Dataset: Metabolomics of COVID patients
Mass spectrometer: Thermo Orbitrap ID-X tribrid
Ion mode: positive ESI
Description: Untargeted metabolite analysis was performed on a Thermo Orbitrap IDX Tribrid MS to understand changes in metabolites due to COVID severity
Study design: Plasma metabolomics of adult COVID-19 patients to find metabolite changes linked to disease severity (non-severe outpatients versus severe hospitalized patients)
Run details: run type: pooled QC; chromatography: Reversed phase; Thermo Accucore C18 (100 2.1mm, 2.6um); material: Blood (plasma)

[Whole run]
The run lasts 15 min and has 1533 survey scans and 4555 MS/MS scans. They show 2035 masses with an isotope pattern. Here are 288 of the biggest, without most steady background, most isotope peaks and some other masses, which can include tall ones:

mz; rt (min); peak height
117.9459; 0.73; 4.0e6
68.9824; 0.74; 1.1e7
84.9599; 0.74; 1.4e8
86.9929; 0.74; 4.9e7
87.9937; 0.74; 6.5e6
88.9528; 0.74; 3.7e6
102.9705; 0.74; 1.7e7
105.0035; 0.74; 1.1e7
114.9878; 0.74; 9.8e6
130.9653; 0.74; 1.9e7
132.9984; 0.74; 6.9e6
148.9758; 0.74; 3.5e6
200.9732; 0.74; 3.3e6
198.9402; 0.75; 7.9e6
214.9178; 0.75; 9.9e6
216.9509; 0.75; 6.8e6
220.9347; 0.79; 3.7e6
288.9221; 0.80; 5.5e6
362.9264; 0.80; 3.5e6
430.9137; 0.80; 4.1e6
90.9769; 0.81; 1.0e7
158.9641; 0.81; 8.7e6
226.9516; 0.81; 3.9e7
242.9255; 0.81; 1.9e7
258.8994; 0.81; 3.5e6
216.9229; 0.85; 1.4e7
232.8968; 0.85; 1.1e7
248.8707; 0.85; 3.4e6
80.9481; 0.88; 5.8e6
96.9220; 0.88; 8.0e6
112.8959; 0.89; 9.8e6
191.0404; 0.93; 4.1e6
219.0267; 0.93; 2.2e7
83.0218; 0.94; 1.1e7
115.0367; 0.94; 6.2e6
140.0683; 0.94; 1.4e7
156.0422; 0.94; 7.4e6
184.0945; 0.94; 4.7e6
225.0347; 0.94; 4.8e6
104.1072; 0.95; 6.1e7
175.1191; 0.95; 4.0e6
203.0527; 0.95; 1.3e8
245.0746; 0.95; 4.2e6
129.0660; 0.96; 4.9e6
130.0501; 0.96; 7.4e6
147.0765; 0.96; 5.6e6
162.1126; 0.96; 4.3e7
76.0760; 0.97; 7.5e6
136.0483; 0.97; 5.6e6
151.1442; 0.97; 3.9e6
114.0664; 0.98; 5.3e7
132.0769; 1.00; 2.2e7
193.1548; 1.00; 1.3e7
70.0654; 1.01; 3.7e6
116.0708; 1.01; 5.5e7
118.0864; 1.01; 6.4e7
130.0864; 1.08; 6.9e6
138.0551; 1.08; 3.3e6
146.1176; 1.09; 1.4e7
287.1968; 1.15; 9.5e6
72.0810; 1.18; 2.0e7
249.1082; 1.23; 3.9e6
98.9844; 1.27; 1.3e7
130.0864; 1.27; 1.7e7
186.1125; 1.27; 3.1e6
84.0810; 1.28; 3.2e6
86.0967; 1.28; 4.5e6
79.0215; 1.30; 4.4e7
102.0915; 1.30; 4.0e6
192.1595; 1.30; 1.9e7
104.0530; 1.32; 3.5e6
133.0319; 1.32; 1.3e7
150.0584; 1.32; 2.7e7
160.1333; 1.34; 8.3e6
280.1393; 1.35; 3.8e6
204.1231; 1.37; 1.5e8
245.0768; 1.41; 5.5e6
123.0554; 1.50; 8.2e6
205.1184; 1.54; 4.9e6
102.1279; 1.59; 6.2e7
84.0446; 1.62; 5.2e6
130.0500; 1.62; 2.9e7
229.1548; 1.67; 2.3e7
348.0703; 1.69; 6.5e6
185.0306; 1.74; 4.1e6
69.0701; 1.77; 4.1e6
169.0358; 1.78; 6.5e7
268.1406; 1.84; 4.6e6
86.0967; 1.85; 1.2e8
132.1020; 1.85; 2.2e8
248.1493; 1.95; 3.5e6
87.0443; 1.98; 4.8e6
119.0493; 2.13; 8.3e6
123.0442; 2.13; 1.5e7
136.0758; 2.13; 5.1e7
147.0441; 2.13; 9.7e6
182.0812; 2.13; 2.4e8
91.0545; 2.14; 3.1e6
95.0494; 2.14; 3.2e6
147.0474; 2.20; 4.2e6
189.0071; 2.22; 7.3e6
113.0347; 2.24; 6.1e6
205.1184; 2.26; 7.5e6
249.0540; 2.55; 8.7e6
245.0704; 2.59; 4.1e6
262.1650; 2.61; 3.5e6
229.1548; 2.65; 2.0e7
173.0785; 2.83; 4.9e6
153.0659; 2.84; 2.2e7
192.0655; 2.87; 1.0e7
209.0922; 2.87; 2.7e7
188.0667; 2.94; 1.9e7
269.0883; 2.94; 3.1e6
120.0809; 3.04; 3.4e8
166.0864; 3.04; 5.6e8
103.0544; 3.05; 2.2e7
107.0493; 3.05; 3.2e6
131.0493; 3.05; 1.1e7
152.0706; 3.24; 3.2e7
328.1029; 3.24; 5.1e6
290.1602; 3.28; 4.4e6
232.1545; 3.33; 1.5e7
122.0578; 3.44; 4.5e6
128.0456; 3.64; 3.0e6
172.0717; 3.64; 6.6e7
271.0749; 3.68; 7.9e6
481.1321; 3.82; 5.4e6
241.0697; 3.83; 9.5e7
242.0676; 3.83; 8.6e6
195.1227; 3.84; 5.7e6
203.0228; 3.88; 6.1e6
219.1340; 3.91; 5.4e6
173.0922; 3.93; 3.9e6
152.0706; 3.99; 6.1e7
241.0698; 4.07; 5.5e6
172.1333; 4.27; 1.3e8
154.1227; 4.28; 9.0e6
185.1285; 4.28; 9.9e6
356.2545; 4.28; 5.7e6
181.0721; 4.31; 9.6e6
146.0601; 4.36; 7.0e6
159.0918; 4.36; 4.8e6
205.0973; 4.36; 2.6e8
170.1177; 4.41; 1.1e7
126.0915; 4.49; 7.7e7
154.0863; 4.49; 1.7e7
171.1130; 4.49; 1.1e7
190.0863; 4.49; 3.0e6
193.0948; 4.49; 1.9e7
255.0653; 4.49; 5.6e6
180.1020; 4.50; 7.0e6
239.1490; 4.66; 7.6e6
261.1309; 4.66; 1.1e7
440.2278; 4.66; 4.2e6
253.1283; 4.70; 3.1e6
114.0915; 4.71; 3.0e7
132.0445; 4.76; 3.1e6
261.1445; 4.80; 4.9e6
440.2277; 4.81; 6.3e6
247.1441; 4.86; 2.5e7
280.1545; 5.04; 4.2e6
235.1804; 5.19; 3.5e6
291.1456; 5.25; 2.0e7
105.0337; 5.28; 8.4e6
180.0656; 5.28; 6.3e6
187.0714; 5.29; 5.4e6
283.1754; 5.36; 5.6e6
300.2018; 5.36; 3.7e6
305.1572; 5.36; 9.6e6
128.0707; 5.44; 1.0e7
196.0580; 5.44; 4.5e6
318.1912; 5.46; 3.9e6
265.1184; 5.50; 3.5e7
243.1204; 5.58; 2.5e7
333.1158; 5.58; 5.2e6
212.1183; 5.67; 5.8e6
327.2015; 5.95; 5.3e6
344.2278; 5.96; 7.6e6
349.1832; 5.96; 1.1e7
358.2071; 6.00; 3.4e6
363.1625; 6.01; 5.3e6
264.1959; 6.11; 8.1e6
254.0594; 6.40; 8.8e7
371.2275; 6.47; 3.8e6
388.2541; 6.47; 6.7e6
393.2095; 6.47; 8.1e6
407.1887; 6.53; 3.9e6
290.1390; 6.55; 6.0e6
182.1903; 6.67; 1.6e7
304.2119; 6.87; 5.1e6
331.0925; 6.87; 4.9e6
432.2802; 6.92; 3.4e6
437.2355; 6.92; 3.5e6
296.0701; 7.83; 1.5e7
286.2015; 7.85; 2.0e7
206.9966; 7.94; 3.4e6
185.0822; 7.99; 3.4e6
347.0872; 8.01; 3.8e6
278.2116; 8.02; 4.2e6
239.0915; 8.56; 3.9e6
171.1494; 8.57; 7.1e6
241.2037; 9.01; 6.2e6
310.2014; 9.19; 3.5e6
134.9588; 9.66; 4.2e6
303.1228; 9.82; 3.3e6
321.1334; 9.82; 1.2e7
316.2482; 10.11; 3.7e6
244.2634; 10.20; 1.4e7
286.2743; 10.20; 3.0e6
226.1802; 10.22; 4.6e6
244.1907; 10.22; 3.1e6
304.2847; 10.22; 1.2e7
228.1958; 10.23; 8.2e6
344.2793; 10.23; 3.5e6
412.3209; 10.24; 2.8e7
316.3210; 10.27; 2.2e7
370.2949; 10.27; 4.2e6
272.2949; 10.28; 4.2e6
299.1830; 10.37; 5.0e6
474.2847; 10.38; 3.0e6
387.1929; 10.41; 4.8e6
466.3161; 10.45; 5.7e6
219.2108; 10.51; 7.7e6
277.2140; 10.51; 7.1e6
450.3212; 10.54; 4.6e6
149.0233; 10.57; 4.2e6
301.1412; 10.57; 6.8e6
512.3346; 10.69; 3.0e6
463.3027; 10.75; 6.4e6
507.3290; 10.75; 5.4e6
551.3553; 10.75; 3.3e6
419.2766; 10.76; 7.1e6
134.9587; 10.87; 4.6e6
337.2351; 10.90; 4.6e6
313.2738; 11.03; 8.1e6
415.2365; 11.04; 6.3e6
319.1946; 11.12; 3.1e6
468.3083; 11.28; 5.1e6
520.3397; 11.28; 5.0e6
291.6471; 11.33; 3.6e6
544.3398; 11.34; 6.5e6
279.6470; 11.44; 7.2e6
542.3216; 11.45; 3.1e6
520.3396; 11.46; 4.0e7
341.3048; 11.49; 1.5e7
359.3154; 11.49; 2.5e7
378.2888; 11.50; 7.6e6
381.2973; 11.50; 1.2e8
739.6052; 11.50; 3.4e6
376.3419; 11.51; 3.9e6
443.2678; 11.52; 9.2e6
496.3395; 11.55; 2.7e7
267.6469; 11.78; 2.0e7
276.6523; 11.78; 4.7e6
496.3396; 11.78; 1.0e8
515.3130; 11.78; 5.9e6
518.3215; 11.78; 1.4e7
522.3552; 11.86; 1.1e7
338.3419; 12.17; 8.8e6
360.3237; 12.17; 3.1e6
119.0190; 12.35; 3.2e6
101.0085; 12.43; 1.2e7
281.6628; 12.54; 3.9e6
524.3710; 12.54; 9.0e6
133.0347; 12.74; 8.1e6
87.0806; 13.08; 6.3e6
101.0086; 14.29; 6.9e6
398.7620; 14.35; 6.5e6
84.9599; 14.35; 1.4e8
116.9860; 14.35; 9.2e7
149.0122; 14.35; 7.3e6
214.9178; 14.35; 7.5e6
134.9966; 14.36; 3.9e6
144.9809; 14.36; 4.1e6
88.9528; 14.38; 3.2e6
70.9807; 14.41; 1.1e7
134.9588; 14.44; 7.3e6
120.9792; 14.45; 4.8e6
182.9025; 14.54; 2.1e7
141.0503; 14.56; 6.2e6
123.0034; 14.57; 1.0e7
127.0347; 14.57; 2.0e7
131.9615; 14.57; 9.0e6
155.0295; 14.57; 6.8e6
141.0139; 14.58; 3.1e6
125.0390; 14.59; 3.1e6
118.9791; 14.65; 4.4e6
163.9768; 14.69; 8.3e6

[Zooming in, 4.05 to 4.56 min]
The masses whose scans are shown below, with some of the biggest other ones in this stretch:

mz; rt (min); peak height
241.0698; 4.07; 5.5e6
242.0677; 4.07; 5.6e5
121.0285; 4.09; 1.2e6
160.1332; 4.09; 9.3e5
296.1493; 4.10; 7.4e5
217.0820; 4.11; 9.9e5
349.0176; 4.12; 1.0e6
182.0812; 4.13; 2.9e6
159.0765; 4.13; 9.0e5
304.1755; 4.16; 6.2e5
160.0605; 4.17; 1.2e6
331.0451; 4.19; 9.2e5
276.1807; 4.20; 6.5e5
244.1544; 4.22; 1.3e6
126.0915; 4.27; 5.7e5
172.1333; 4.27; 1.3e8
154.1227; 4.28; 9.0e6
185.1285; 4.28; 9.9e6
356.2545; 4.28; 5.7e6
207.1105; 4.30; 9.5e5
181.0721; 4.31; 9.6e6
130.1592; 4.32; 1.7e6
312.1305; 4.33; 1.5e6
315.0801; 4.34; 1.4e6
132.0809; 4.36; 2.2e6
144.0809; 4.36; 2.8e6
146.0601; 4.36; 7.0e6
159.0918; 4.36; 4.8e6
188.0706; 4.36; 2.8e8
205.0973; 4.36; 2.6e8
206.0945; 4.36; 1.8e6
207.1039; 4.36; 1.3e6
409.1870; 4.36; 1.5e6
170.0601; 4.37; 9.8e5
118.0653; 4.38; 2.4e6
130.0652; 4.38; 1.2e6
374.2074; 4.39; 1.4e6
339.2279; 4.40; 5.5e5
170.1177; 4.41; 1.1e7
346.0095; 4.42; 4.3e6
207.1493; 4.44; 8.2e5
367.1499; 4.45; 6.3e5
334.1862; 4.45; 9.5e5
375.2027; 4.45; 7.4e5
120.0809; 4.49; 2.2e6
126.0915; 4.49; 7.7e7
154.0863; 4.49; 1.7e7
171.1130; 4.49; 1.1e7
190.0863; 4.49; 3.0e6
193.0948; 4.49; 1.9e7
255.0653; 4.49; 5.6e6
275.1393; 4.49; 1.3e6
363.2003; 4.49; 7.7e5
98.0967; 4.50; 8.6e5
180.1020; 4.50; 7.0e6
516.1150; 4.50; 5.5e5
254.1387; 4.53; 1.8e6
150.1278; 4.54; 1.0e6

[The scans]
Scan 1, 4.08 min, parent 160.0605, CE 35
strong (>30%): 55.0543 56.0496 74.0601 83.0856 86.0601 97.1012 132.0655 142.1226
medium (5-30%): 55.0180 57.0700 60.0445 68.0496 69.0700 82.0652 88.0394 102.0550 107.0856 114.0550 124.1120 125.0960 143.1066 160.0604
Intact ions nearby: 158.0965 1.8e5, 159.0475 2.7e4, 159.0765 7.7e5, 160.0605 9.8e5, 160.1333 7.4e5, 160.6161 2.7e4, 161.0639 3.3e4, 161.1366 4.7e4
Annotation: Ion formula C6H10NO4+; adduct and structure open. Possibly formed in the source.
Assigned peaks:
160.0604: precursor
132.0655: C5H10NO3+ (loss of CO)
114.0550: C5H8NO2+ (loss of CH2O2)
102.0550: C4H8NO2+ (loss of C2H2O2)
88.0394: C3H6NO2+ (loss of C3H4O2)
86.0601: C4H8NO+ (loss of C2H2O3)
82.0652: C5H8N+ (loss of CH2O4)
74.0601: C3H8NO+ (loss of C3H2O3)
69.0700: C5H9+ (loss of CHNO4)
68.0496: C4H6N+ (loss of C2H4O4)
60.0445: C2H6NO+ (loss of C4H4O3)
57.0700: C4H9+ (loss of C2HNO4)
56.0496: C3H6N+ (loss of C3H4O4)
55.0543: C4H7+ (loss of C2H3NO4)
55.0180: C3H3O+ (loss of C3H7NO3)

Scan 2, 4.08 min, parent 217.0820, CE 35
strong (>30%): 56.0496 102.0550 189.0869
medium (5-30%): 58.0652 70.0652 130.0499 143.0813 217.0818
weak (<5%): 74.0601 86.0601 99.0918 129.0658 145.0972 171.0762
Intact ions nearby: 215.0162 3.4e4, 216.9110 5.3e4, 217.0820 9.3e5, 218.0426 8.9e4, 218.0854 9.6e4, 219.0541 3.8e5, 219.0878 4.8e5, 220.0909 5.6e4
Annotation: Ion C8H13N2O5+, likely [M+H]+ of C8H12N2O5; structure open. Likely class: Carboxylic acids and derivatives.
Assigned peaks:
217.0818: precursor
189.0869: C7H13N2O4+ (loss of CO)
171.0762: C7H11N2O3+ (loss of CH2O2)
143.0813: C6H11N2O2+ (loss of C2H2O3)
130.0499: C5H8NO3+ (loss of C3H5NO2)
129.0658: C5H9N2O2+ (loss of C3H4O3)
102.0550: C4H8NO2+ (loss of C4H5NO3)
86.0601: C4H8NO+ (loss of C4H5NO4)
70.0652: C4H8N+ (loss of C4H5NO5)
58.0652: C3H8N+ (loss of C5H5NO5)
56.0496: C3H6N+ (loss of C5H7NO5)
Ranked candidates:
0.29 2-[4-(carboxymethyl)-3-oxopiperazin-1-yl]acetic acid, O=C(O)CN1CCN(CC(=O)O)C(=O)C1 as [M+H]+
0.18 Ethylenediaminetriacetic acid, O=C(O)CNCCN(CC(=O)O)CC(=O)O as [M+H-H2O]+
0.53 other

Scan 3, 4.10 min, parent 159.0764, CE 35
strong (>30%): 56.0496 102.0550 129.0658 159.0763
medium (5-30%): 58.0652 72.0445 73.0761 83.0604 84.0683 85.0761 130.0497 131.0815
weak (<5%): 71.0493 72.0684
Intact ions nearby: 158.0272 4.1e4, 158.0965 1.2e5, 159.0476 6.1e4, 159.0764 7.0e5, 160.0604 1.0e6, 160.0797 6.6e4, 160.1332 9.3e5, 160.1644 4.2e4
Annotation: Ion formula C6H11N2O3+; adduct and structure open. Likely class: Carboxylic acids and derivatives.
Assigned peaks:
159.0763: precursor
131.0815: C5H11N2O2+ (loss of CO)
130.0497: C5H8NO3+ (loss of CH3N)
129.0658: C5H9N2O2+ (loss of CH2O)
102.0550: C4H8NO2+ (loss of C2H3NO)
85.0761: C4H9N2+ (loss of C2H2O3)
83.0604: C4H7N2+ (loss of C2H4O3)
73.0761: C3H9N2+ (loss of C3H2O3)
72.0445: C3H6NO+ (loss of C3H5NO2)
58.0652: C3H8N+ (loss of C3H3NO3)
56.0496: C3H6N+ (loss of C3H5NO3)
Ranked candidates for C6H10N2O3 [M+H]+:
0.14 2-(2-oxopiperazin-1-yl)acetic acid, O=C(O)CN1CCNCC1=O
0.86 other

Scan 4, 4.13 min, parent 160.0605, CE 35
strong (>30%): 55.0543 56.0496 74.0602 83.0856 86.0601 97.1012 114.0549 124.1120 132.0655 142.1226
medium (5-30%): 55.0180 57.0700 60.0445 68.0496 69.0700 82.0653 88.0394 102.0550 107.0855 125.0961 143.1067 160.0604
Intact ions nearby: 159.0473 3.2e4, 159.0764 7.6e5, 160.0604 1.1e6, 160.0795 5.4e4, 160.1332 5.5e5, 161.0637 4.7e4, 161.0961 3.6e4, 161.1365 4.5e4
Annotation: Ion formula C6H10NO4+; adduct and structure open. Possibly formed in the source.
Assigned peaks:
160.0604: precursor
132.0655: C5H10NO3+ (loss of CO)
114.0549: C5H8NO2+ (loss of CH2O2)
102.0550: C4H8NO2+ (loss of C2H2O2)
88.0394: C3H6NO2+ (loss of C3H4O2)
86.0601: C4H8NO+ (loss of C2H2O3)
82.0653: C5H8N+ (loss of CH2O4)
74.0602: C3H8NO+ (loss of C3H2O3)
69.0700: C5H9+ (loss of CHNO4)
68.0496: C4H6N+ (loss of C2H4O4)
60.0445: C2H6NO+ (loss of C4H4O3)
57.0700: C4H9+ (loss of C2HNO4)
56.0496: C3H6N+ (loss of C3H4O4)
55.0543: C4H7+ (loss of C2H3NO4)
55.0180: C3H3O+ (loss of C3H7NO3)

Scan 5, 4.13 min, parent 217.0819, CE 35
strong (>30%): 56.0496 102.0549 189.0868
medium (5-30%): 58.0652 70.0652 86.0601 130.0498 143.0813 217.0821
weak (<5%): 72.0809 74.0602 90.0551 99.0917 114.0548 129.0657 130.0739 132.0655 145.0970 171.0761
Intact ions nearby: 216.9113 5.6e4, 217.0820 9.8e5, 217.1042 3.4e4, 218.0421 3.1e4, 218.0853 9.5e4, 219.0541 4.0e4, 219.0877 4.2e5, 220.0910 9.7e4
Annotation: Ion C8H13N2O5+, likely [M+H]+ of C8H12N2O5; structure open. Likely class: Carboxylic acids and derivatives.
Assigned peaks:
217.0821: precursor
189.0868: C7H13N2O4+ (loss of CO)
171.0761: C7H11N2O3+ (loss of CH2O2)
145.0970: C6H13N2O2+ (loss of C2O3)
143.0813: C6H11N2O2+ (loss of C2H2O3)
132.0655: C5H10NO3+ (loss of C3H3NO2)
130.0498: C5H8NO3+ (loss of C3H5NO2)
129.0657: C5H9N2O2+ (loss of C3H4O3)
102.0549: C4H8NO2+ (loss of C4H5NO3)
99.0917: C5H11N2+ (loss of C3H2O5)
86.0601: C4H8NO+ (loss of C4H5NO4)
74.0602: C3H8NO+ (loss of C5H5NO4)
70.0652: C4H8N+ (loss of C4H5NO5)
58.0652: C3H8N+ (loss of C5H5NO5)
56.0496: C3H6N+ (loss of C5H7NO5)
Ranked candidates:
0.29 2-[4-(carboxymethyl)-3-oxopiperazin-1-yl]acetic acid, O=C(O)CN1CCN(CC(=O)O)C(=O)C1 as [M+H]+
0.18 Ethylenediaminetriacetic acid, O=C(O)CNCCN(CC(=O)O)CC(=O)O as [M+H-H2O]+
0.53 other

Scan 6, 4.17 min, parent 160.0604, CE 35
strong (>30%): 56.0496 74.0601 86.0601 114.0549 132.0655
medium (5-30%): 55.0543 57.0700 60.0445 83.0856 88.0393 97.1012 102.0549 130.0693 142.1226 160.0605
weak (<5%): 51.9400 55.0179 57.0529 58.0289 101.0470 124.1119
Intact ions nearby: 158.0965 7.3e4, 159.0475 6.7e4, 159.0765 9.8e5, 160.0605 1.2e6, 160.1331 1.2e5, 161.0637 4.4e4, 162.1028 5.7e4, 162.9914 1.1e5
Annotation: Ion formula C6H10NO4+; adduct and structure open. Likely class: Carboxylic acids and derivatives. Possibly formed in the source.
Assigned peaks:
160.0605: precursor
132.0655: C5H10NO3+ (loss of CO)
114.0549: C5H8NO2+ (loss of CH2O2)
102.0549: C4H8NO2+ (loss of C2H2O2)
88.0393: C3H6NO2+ (loss of C3H4O2)
86.0601: C4H8NO+ (loss of C2H2O3)
74.0601: C3H8NO+ (loss of C3H2O3)
60.0445: C2H6NO+ (loss of C4H4O3)
58.0289: C2H4NO+ (loss of C4H6O3)
57.0700: C4H9+ (loss of C2HNO4)
56.0496: C3H6N+ (loss of C3H4O4)
55.0543: C4H7+ (loss of C2H3NO4)

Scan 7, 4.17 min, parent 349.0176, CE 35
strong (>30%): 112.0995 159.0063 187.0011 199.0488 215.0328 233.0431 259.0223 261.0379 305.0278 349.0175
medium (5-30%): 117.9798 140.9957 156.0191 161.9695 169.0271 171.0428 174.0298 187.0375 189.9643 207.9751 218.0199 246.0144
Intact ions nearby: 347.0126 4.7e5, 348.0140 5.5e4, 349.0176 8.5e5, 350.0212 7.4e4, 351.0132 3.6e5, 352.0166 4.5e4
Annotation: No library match. No confident formula. Mass differences fit CO2 to 305.0278.

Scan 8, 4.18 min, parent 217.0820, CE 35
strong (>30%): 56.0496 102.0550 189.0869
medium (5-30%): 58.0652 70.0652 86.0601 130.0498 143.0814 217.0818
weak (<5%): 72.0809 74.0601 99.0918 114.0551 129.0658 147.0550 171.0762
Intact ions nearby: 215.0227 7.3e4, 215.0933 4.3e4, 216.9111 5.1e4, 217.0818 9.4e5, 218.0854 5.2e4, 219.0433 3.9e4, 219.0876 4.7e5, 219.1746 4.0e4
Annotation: Ion C8H13N2O5+, likely [M+H]+ of C8H12N2O5; structure open. Likely class: Carboxylic acids and derivatives.
Assigned peaks:
217.0818: precursor
189.0869: C7H13N2O4+ (loss of CO)
143.0814: C6H11N2O2+ (loss of C2H2O3)
130.0498: C5H8NO3+ (loss of C3H5NO2)
102.0550: C4H8NO2+ (loss of C4H5NO3)
99.0918: C5H11N2+ (loss of C3H2O5)
86.0601: C4H8NO+ (loss of C4H5NO4)
74.0601: C3H8NO+ (loss of C5H5NO4)
72.0809: C4H10N+ (loss of C4H3NO5)
70.0652: C4H8N+ (loss of C4H5NO5)
58.0652: C3H8N+ (loss of C5H5NO5)
56.0496: C3H6N+ (loss of C5H7NO5)
Ranked candidates:
0.29 2-[4-(carboxymethyl)-3-oxopiperazin-1-yl]acetic acid, O=C(O)CN1CCN(CC(=O)O)C(=O)C1 as [M+H]+
0.18 Ethylenediaminetriacetic acid, O=C(O)CNCCN(CC(=O)O)CC(=O)O as [M+H-H2O]+
0.53 other

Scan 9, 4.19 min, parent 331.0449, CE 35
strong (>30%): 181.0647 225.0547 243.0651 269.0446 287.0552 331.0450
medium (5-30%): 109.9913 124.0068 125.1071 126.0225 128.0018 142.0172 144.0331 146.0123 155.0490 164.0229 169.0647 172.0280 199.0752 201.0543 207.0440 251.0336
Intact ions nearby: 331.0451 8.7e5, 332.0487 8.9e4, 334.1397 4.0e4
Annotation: Probably not a sample metabolite as such: calcium adduct ion, CaC10H15N2O8+.

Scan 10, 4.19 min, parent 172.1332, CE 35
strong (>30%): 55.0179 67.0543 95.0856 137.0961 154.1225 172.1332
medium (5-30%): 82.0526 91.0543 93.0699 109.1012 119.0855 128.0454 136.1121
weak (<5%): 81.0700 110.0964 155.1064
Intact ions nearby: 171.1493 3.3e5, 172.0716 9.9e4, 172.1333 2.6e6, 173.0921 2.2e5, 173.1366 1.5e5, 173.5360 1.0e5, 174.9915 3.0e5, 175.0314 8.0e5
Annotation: Level 2: gabapentin | C9H17NO2 | [M+H]+ | NCC1(CC(=O)O)CCCCC1. Compound class: Organic acids and derivatives > Carboxylic acids and derivatives.
Assigned peaks:
172.1332: precursor
155.1064: C9H15O2+ (loss of NH3)
154.1225: C9H16NO+ (loss of H2O)
137.0961: C9H13O+ (loss of H2O + NH3)
136.1121: C9H14N+ (loss of 2 H2O)
119.0855: C9H11+ (loss of 2 H2O + NH3)
110.0964: C7H12N+ (loss of C2H6O2)
109.1012: C8H13+ (loss of CH5NO2)
95.0856: C7H11+ (loss of C2H7NO2)
93.0699: C7H9+
91.0543: C7H7+
81.0700: C6H9+ (loss of C3H9NO2)
67.0543: C5H7+ (loss of C4H11NO2)
55.0179: C3H3O+ (loss of C6H15NO)

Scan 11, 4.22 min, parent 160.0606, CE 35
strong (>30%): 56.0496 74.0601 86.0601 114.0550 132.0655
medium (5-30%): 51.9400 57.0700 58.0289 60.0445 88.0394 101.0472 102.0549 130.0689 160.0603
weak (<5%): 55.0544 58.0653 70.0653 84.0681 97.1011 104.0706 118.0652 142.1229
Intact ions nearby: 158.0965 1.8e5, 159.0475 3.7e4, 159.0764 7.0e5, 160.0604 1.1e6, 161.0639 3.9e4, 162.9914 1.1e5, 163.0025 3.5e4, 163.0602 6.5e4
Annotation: Ion formula C6H10NO4+; adduct and structure open. Likely class: Carboxylic acids and derivatives. Possibly formed in the source.
Assigned peaks:
160.0603: precursor
132.0655: C5H10NO3+ (loss of CO)
114.0550: C5H8NO2+ (loss of CH2O2)
102.0549: C4H8NO2+ (loss of C2H2O2)
88.0394: C3H6NO2+ (loss of C3H4O2)
86.0601: C4H8NO+ (loss of C2H2O3)
74.0601: C3H8NO+ (loss of C3H2O3)
70.0653: C4H8N+ (loss of C2H2O4)
60.0445: C2H6NO+ (loss of C4H4O3)
58.0289: C2H4NO+ (loss of C4H6O3)
57.0700: C4H9+ (loss of C2HNO4)
56.0496: C3H6N+ (loss of C3H4O4)

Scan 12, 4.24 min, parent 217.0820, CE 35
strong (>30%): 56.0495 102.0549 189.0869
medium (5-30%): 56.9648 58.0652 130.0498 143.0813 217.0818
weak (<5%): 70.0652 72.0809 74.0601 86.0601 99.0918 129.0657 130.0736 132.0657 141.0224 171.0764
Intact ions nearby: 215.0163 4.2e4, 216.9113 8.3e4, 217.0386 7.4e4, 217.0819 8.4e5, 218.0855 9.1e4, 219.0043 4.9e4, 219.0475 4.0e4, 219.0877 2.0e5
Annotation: Ion C8H13N2O5+, likely [M+H]+ of C8H12N2O5; structure open. Likely class: Carboxylic acids and derivatives.
Assigned peaks:
217.0818: precursor
189.0869: C7H13N2O4+ (loss of CO)
143.0813: C6H11N2O2+ (loss of C2H2O3)
132.0657: C5H10NO3+ (loss of C3H3NO2)
130.0498: C5H8NO3+ (loss of C3H5NO2)
102.0549: C4H8NO2+ (loss of C4H5NO3)
86.0601: C4H8NO+ (loss of C4H5NO4)
74.0601: C3H8NO+ (loss of C5H5NO4)
72.0809: C4H10N+ (loss of C4H3NO5)
70.0652: C4H8N+ (loss of C4H5NO5)
58.0652: C3H8N+ (loss of C5H5NO5)
56.0495: C3H6N+ (loss of C5H7NO5)
Ranked candidates:
0.29 2-[4-(carboxymethyl)-3-oxopiperazin-1-yl]acetic acid, O=C(O)CN1CCN(CC(=O)O)C(=O)C1 as [M+H]+
0.18 Ethylenediaminetriacetic acid, O=C(O)CNCCN(CC(=O)O)CC(=O)O as [M+H-H2O]+
0.53 other

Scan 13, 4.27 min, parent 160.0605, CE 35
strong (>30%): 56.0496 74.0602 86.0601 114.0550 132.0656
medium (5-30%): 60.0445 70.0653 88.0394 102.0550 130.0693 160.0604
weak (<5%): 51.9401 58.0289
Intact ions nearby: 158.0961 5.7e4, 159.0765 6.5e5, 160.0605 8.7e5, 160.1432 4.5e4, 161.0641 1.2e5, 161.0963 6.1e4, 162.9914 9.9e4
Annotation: Ion formula C6H10NO4+; adduct and structure open. Likely class: Carboxylic acids and derivatives. Possibly formed in the source.
Assigned peaks:
160.0604: precursor
132.0656: C5H10NO3+ (loss of CO)
114.0550: C5H8NO2+ (loss of CH2O2)
102.0550: C4H8NO2+ (loss of C2H2O2)
88.0394: C3H6NO2+ (loss of C3H4O2)
86.0601: C4H8NO+ (loss of C2H2O3)
74.0602: C3H8NO+ (loss of C3H2O3)
70.0653: C4H8N+ (loss of C2H2O4)
60.0445: C2H6NO+ (loss of C4H4O3)
58.0289: C2H4NO+ (loss of C4H6O3)
56.0496: C3H6N+ (loss of C3H4O4)

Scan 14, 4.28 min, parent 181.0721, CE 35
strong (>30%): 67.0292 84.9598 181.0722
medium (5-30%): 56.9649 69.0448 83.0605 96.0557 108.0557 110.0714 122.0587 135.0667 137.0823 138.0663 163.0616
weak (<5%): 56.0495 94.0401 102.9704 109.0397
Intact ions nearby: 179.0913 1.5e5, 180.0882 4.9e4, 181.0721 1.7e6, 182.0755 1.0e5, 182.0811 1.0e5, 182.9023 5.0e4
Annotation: Ion formula C7H9N4O2+; adduct and structure open. Likely class: Imidazopyrimidines.
Assigned peaks:
181.0722: precursor
163.0616: C7H7N4O+ (loss of H2O)
138.0663: C6H8N3O+ (loss of HNCO)
137.0823: C6H9N4+ (loss of CO2)
135.0667: C6H7N4+ (loss of CH2O2)
122.0587: C5H6N4+•
110.0714: C5H8N3+ (loss of C2HNO2)
108.0557: C5H6N3+ (loss of C2H3NO2)
96.0557: C4H6N3+ (loss of C3H3NO2)
83.0605: C4H7N2+ (loss of C3H2N2O2)
69.0448: C3H5N2+ (loss of C4H4N2O2)
67.0292: C3H3N2+ (loss of C4H6N2O2)
56.0495: C3H6N+ (loss of C4H3N3O2)

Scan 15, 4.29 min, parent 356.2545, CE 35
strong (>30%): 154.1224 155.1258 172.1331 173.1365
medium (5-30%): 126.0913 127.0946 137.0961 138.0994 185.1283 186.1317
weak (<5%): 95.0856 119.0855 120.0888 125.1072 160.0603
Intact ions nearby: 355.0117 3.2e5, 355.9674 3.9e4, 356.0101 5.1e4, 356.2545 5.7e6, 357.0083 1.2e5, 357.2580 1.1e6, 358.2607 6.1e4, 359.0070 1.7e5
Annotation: Best ion formula, uncertain: C18H34N3O4+. This ion alone may not settle the call.
Assigned peaks:
185.1283: C9H17N2O2+ (loss of C9H17NO2)
172.1331: C9H18NO2+ (loss of C9H16N2O2)
154.1224: C9H16NO+
137.0961: C9H13O+
126.0913: C7H12NO+
119.0855: C9H11+

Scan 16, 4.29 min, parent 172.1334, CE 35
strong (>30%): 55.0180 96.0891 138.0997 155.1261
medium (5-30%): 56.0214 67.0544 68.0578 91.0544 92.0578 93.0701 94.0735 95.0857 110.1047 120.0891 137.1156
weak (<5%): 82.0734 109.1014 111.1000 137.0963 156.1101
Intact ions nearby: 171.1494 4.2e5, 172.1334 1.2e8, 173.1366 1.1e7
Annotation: Ion formula C9H18NO2+; adduct and structure open. Some main peaks are unassigned, so the spectrum may be mixed.

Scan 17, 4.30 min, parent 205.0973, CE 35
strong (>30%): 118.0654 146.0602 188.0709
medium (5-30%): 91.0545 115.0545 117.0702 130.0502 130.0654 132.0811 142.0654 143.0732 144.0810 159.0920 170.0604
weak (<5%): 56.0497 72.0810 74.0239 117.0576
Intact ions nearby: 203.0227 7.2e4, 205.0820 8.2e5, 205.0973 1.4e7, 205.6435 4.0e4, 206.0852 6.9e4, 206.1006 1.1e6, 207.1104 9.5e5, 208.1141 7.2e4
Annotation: Level 2: Tryptophan | C11H12N2O2 | [M+H]+ | NC(Cc1c[nH]c2ccccc12)C(=O)O. Compound class: Organoheterocyclic compounds > Indoles and derivatives.
Assigned peaks:
188.0709: C11H10NO2+ (loss of NH3)
170.0604: C11H8NO+ (loss of H2O + NH3)
159.0920: C10H11N2+ tryptophan immonium
146.0602: C9H8NO+ (loss of C2H5NO)
144.0810: C10H10N+ (loss of CH3NO2)
143.0732: C10H9N+•
142.0654: C10H8N+ (loss of CH5NO2)
132.0811: C9H10N+ (loss of C2H3NO2)
130.0654: C9H8N+ indolylmethyl (quinolinium)
118.0654: C8H8N+ (loss of C3H5NO2)
117.0702: C9H9+ (loss of C2H4N2O2)
115.0545: C9H7+ (loss of C2H6N2O2)
91.0545: C7H7+ (loss of C4H6N2O2)
74.0239: C2H4NO2+ (loss of C9H9N)

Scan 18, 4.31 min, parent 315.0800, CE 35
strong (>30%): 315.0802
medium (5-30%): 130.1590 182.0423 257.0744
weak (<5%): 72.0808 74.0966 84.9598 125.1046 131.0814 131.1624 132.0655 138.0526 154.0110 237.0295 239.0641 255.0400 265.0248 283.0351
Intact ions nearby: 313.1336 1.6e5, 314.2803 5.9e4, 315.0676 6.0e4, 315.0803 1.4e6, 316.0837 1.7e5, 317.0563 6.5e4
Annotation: [M+Na]+ of C10H16N2O8; best candidate, uncertain: EDTA, O=C(O)CN(CCN(CC(=O)O)CC(=O)O)CC(=O)O. Likely class: Carboxylic acids and derivatives.
Assigned peaks:
315.0802: precursor
257.0744: C8H14N2NaO6+ (loss of C2H2O2)
239.0641: C8H12N2NaO5+ (loss of C2H4O3)
182.0423: C6H9NNaO4+ (loss of C4H7NO4)
154.0110: C4H5NNaO4+ (loss of C6H11NO4)
138.0526: C5H9NNaO2+ (loss of C5H7NO6)
132.0655: C5H10NO3+ (loss of C5H6NNaO5)
131.0814: C5H11N2O2+ (loss of C5H5NaO6)
74.0966: C4H12N+
72.0808: C4H10N+
Ranked candidates for C10H16N2O8 [M+Na]+:
0.64 EDTA, O=C(O)CN(CCN(CC(=O)O)CC(=O)O)CC(=O)O
0.36 other

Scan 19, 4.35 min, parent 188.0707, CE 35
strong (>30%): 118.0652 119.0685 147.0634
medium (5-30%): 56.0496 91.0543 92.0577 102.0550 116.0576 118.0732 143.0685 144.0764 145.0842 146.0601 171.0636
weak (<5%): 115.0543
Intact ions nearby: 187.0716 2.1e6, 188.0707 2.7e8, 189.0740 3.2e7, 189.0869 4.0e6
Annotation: Comes out with scan 17, and the two masses fit one molecule, C11H12N2O2, as [M+H]+ there and [M+H-NH3]+ here. The ion is then C11H10NO2+.

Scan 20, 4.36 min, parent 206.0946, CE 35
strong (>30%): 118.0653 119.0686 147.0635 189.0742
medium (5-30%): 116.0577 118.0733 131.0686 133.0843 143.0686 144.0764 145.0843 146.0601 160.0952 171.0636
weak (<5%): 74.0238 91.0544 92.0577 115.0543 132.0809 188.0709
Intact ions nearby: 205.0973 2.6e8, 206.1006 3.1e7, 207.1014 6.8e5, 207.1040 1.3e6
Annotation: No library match. No confident formula. Low-mass fragments fit 144.0764 C5H10N3O2+, 118.0653 C8H8N+. The spectrum may be mixed.

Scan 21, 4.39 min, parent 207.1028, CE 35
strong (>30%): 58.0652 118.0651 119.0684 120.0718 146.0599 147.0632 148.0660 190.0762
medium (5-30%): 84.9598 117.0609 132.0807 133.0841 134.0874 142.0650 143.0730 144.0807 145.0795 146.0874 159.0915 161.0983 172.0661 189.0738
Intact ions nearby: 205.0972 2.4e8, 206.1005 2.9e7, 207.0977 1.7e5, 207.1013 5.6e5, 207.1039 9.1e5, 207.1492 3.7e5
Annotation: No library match. No confident formula. Mass differences fit NH3 to 190.0762. Low-mass fragments fit 144.0807 C10H10N+, 142.0650 C10H8N+, 132.0807 C9H10N+. The spectrum may be mixed.

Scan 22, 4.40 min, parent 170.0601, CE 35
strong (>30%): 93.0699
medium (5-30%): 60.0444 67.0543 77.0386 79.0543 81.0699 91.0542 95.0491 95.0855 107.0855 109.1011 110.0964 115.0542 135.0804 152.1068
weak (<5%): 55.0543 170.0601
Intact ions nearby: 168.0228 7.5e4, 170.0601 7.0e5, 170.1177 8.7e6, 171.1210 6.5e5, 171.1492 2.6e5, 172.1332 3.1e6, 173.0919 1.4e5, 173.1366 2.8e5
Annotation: Ion formula C11H8NO+; adduct and structure open. This ion alone may not settle the call. The spectrum may be mixed.

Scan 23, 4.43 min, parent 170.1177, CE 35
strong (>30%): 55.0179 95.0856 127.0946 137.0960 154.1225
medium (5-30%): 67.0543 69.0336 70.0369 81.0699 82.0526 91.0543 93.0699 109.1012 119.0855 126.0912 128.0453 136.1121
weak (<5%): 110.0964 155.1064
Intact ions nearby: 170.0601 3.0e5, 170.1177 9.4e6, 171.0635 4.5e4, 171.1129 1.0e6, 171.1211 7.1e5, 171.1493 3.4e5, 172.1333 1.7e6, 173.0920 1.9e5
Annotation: Ion formula C9H16NO2+; adduct and structure open.

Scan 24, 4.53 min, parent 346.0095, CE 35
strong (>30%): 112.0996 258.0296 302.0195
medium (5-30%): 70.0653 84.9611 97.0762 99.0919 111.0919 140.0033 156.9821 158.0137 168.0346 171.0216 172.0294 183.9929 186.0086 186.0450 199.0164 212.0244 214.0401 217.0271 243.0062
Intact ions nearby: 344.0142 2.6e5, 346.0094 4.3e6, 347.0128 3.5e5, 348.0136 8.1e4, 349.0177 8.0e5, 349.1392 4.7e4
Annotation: Probably not a sample metabolite as such: iron adduct ion, FeC10H14N2O8+.

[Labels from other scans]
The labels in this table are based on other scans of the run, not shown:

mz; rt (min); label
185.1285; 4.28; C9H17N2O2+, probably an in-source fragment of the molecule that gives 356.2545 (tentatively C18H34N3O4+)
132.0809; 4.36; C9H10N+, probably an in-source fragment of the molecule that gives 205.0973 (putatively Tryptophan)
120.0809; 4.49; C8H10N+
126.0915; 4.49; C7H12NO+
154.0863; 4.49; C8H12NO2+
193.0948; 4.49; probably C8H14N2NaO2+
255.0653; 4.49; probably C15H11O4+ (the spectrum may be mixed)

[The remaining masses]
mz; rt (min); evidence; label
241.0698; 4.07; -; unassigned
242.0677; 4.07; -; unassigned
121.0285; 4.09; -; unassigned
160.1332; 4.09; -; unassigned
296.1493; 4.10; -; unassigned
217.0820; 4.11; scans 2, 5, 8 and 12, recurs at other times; probably C8H12N2O5 [M+H]+ (perhaps background, or a peak's tail)
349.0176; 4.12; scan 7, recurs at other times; unassigned (perhaps background, or a peak's tail)
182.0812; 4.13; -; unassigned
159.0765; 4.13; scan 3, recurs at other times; C6H11N2O3+ (perhaps background, or a peak's tail)
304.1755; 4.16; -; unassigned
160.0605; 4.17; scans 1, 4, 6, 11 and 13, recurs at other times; C6H10NO4+ (perhaps background, or a peak's tail)
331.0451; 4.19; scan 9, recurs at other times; probably a calcium adduct ion (perhaps background, or a peak's tail)
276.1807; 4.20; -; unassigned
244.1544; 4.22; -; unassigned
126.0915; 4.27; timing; probably an in-source fragment of the molecule that gives 356.2545 (tentatively C18H34N3O4+)
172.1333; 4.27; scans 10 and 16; putatively gabapentin, C9H17NO2 [M+H]+
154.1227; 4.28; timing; probably [M+H-H2O]+ of the molecule that gives 172.1333 (putatively gabapentin)
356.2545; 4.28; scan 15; tentatively C18H34N3O4+
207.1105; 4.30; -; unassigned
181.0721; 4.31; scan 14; C7H9N4O2+
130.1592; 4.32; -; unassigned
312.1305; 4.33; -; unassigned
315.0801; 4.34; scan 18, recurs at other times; tentatively EDTA, C10H16N2O8 [M+Na]+, usually a lab contaminant (perhaps background, or a peak's tail)
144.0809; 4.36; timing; probably an in-source fragment of the molecule that gives 205.0973 (putatively Tryptophan)
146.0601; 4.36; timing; probably an in-source fragment of the molecule that gives 205.0973 (putatively Tryptophan)
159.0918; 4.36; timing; probably an in-source fragment of the molecule that gives 205.0973 (putatively Tryptophan)
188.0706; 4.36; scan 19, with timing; probably [M+H-NH3]+ of the molecule that gives 205.0973 (putatively Tryptophan)
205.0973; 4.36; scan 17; putatively Tryptophan, C11H12N2O2 [M+H]+
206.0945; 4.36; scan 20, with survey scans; probably an isotope peak of 205.0973
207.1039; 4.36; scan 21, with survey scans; probably an isotope peak of 205.0973
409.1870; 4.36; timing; probably [2M+H]+ of the molecule that gives 205.0973 (putatively Tryptophan)
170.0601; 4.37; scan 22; probably C11H8NO+ (the spectrum may be mixed)
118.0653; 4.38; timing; probably an in-source fragment of the molecule that gives 205.0973 (putatively Tryptophan)
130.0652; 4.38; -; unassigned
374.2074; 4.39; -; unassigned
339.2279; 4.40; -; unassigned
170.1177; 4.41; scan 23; probably C9H16NO2+
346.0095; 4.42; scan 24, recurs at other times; probably an iron adduct ion (perhaps background, or a peak's tail)
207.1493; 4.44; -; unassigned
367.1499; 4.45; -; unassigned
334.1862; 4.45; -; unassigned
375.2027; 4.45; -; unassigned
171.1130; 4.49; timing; probably [M+H]+ of the molecule that gives 193.0948 (C8H14N2O2)
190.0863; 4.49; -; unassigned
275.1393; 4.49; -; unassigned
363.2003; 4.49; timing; probably [2M+Na]+ of the molecule that gives 193.0948 (C8H14N2O2)
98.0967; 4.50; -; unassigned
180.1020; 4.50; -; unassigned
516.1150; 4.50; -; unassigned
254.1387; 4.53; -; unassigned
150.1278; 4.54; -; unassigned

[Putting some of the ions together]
- At 4.27 min, 2 masses probably come from one molecule, putatively gabapentin (C9H17NO2): 172.1333 [M+H]+ and 154.1227 [M+H-H2O]+.
- At 4.36 min, 8 masses probably come from one molecule, putatively Tryptophan (C11H12N2O2): 205.0973 [M+H]+, 409.1870 [2M+H]+, 188.0706 [M+H-NH3]+, 118.0653 fragment, 132.0809 fragment, 144.0809 fragment, 146.0601 fragment and 159.0918 fragment.
- At 4.49 min, 3 masses probably come from one molecule, C8H14N2O2: 193.0948 [M+Na]+, 171.1130 [M+H]+ and 363.2003 [2M+Na]+.